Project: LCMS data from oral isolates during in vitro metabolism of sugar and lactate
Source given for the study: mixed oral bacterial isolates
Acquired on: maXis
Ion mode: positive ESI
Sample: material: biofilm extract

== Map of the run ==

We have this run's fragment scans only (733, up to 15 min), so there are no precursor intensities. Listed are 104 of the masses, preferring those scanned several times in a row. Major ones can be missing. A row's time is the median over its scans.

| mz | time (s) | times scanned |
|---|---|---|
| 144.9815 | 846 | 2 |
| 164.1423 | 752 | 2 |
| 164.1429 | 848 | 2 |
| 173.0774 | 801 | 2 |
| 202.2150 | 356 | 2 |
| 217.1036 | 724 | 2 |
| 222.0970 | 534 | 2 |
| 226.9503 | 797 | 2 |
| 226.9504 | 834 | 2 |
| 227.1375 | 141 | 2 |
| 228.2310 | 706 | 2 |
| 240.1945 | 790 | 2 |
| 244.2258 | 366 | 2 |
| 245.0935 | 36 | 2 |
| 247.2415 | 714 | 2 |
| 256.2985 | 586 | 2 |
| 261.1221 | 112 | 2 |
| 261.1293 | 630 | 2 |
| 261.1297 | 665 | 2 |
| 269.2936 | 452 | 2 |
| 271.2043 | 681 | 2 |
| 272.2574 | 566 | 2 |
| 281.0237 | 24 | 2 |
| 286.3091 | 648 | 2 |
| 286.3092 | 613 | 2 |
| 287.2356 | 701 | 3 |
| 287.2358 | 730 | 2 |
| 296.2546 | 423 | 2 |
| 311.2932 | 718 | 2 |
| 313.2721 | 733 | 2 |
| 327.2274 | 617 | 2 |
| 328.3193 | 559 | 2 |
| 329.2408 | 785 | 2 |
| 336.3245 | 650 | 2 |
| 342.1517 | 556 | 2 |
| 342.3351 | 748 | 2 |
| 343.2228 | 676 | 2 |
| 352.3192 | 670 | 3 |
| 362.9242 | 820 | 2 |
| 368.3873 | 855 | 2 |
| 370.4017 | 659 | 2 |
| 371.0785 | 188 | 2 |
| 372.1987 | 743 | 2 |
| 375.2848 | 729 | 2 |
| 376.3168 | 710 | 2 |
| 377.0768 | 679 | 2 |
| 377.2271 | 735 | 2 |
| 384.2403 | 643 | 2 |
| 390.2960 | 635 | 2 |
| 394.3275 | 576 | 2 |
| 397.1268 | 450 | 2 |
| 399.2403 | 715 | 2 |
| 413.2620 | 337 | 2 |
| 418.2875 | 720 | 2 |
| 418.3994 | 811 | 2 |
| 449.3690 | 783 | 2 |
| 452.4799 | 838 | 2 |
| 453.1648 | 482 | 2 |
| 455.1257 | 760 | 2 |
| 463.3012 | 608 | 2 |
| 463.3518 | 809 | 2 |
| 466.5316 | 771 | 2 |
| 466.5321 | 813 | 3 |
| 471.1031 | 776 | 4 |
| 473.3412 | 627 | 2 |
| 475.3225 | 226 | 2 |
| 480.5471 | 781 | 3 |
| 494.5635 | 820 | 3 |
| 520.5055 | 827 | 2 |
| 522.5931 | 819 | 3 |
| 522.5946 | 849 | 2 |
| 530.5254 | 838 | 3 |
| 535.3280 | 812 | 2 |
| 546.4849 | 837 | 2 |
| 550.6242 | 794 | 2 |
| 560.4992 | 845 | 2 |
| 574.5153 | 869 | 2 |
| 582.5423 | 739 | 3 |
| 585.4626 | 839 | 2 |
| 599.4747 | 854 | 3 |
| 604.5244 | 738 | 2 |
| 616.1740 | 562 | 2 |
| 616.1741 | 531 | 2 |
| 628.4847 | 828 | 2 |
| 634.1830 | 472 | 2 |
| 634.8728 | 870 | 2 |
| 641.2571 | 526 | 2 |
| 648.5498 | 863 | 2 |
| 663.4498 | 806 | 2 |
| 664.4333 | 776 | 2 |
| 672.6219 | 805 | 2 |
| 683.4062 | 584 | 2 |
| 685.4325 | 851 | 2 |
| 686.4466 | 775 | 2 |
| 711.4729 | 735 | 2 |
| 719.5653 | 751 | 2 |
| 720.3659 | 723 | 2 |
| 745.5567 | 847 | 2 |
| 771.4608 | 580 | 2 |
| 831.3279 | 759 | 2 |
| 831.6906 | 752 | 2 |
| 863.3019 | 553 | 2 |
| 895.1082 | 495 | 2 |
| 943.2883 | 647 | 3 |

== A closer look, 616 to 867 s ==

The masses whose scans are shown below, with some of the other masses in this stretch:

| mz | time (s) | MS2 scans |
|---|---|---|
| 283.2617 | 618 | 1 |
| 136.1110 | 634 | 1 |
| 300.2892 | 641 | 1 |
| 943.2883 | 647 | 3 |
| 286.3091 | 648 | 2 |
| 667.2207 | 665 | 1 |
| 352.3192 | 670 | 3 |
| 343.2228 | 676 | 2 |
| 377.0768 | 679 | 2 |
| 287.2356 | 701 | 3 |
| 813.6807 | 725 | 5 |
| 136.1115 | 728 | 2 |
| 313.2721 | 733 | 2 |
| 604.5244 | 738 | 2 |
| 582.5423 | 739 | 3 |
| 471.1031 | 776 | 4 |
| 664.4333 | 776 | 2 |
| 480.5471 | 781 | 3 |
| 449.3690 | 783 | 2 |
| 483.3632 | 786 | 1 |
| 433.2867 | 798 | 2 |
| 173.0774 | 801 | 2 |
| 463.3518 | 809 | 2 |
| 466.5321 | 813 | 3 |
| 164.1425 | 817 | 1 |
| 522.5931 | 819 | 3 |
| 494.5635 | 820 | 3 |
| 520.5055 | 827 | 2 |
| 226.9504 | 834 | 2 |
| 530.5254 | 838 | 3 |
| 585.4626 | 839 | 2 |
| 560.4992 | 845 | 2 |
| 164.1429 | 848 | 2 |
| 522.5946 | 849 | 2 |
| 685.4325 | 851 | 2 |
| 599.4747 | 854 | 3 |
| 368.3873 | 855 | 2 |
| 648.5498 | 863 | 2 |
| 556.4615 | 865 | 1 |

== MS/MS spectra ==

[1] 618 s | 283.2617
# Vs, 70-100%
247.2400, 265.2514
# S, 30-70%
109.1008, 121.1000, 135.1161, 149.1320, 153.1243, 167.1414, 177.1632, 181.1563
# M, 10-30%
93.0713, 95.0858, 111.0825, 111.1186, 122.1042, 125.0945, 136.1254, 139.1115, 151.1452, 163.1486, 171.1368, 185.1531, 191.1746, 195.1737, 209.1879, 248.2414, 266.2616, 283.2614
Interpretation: Fragment formulas: 265.2514 C18H33O+, 247.2400 C18H31+, 167.1414 C11H19O+. Ion formula C18H35O2+; adduct and structure open. Estimated probability 0.96.

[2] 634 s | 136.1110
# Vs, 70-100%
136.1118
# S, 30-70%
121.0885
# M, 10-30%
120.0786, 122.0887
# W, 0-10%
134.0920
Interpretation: Ion formula C9H14N+; adduct and structure open. Estimated probability 0.92.

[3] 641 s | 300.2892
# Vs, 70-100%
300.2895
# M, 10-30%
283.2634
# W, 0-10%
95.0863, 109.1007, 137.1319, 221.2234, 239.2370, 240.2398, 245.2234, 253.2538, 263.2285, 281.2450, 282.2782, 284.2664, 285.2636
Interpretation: Assigned product ions: 283.2634 C18H35O2+, 282.2782 C18H36NO+, 239.2370 C16H31O+, 95.0863 C7H11+. Ion formula C18H38NO2+; adduct and structure open. Estimated probability 1.00.

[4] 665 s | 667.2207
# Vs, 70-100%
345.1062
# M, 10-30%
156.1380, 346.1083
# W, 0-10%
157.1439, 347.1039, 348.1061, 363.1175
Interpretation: Formula candidates: C26H39N2O18+ 0.09.

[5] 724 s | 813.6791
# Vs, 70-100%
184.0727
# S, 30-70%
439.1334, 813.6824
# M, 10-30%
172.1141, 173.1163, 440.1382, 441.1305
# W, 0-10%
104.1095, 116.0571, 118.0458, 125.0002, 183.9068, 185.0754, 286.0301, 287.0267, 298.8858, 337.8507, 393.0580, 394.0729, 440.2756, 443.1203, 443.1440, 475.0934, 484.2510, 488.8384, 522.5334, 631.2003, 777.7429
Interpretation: Fragment formulas: 184.0727 C5H15NO4P+, 173.1163 C9H17O3+, 125.0002 C2H6O4P+. Lipid SM 42:2;O2 (C47H93N2O6P, [M+H]+); chains and positions are not fixed. Estimated probability 0.90.

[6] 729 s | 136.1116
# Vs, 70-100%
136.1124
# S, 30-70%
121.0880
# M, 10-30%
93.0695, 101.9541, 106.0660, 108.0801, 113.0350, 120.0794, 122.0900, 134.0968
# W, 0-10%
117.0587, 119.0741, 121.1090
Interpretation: Assigned product ions: 120.0794 C8H10N+, 108.0801 C7H10N+, 106.0660 C7H8N+, 93.0695 C7H9+. Ion formula C9H14N+; adduct and structure open. Estimated probability 0.92.

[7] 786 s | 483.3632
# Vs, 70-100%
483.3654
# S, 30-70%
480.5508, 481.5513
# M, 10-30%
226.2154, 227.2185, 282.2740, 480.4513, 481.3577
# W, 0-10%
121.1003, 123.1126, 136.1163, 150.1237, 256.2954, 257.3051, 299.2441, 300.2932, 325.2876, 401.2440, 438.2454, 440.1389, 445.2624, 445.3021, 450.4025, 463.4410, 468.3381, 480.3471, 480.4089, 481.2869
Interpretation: No annotation.

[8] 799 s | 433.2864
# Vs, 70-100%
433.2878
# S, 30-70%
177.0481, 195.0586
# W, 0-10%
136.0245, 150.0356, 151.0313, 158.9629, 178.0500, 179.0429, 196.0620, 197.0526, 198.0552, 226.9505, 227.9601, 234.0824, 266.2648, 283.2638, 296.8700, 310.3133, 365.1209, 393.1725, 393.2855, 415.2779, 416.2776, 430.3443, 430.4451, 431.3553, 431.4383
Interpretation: Fragment formulas: 283.2638 C18H35O2+, 195.0586 C9H11N2OS+, 177.0481 C9H9N2S+. Likely formula C25H40N2O2S ([M+H]+, ion C25H41N2O2S+). Estimated probability 0.96.
Structure candidates for C25H40N2O2S [M+H]+, most likely first:
  CCCCCCCCCCCCCCCC(=O)OCCNc1nc2ccccc2s1 (in silico): 0.12
  something else: 0.88

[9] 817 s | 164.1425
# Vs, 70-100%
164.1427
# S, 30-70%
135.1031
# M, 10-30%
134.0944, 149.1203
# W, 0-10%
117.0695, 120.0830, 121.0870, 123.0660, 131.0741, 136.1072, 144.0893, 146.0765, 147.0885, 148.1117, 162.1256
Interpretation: Assigned product ions: 148.1117 C10H14N+, 134.0944 C9H12N+. Likely formula C11H17N ([M+H]+, ion C11H18N+). Estimated probability 0.97.

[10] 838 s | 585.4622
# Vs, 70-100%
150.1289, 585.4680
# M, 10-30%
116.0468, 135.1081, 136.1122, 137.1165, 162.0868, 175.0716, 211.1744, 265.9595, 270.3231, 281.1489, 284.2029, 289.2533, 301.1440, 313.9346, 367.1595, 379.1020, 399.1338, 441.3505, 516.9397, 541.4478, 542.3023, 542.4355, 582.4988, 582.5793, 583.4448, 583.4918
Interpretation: Fragments with one fitting formula: 150.1289 C10H16N+.

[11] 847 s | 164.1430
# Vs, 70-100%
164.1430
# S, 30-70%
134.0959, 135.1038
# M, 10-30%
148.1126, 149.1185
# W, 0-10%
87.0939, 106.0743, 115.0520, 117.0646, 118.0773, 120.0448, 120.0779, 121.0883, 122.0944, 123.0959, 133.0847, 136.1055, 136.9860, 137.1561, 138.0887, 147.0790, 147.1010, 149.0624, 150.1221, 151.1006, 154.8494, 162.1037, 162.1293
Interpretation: Assigned ions: 148.1126 C10H14N+, 134.0959 C9H12N+. Likely formula C11H17N ([M+H]+, ion C11H18N+). Estimated probability 0.97.

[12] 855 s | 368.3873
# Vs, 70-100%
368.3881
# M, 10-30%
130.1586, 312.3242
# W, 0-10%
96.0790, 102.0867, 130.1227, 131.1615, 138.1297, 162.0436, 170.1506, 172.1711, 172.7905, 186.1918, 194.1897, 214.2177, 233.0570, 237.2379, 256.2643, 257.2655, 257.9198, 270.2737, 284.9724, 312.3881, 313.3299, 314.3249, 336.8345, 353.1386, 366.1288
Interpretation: Assigned product ions: 312.3242 C20H42NO+, 256.2643 C16H34NO+, 172.1711 C10H22NO+, 130.1586 C8H20N+. Likely formula C24H49NO ([M+H]+, ion C24H50NO+). Estimated probability 0.93.
Structure candidates for C24H49NO [M+H]+, most likely first:
  N,N-dibutylhexadecanamide, CCCCCCCCCCCCCCCC(=O)N(CCCC)CCCC: 0.29
  CCCCCCCCCCCCCCCC(=O)N(CC(C)C)CC(C)C (in silico): 0.10
  something else: 0.61

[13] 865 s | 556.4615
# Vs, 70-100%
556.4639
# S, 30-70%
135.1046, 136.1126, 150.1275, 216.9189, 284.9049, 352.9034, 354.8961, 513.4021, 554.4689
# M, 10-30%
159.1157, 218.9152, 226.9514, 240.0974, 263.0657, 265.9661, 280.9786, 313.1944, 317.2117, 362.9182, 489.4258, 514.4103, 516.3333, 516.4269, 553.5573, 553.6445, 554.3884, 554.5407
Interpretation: Mass differences fit C3H6 to 514.4103. Fragments with one fitting formula: 136.1126 C9H14N+.

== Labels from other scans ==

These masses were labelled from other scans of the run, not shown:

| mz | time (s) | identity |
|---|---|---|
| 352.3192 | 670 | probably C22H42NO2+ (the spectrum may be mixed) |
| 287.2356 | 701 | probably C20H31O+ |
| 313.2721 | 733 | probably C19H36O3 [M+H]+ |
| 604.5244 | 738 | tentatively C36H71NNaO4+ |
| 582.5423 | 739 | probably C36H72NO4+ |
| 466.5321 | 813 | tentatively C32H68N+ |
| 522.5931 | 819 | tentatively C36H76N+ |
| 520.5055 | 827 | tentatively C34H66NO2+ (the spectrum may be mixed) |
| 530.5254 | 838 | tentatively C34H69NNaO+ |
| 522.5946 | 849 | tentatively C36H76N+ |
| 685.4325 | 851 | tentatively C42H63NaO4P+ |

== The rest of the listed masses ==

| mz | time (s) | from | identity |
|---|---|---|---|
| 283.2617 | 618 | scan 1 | C18H35O2+ |
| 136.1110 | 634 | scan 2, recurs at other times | C9H14N+ (perhaps background, or a peak's tail) |
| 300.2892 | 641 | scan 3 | C18H38NO2+ |
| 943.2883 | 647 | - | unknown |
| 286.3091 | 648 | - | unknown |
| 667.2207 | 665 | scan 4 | unknown |
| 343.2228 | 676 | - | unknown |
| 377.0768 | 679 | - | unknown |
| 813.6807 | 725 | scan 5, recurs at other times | SM 42:2;O2, C47H93N2O6P [M+H]+ (perhaps background, or a peak's tail) |
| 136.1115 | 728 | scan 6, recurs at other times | C9H14N+ (perhaps background, or a peak's tail) |
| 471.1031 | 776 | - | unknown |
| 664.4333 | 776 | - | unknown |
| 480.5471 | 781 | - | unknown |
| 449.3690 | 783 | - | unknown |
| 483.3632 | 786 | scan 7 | unknown |
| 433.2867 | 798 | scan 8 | probably C25H40N2O2S [M+H]+ |
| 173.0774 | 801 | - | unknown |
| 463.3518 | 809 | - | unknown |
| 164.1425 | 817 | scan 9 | probably C11H17N [M+H]+ |
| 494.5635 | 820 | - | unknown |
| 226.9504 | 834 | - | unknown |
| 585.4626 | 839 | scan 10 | unknown |
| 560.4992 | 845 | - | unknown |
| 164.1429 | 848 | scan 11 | probably C11H17N [M+H]+ |
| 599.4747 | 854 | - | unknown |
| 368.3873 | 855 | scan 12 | probably C24H49NO [M+H]+ |
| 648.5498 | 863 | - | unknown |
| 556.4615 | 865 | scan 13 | unknown |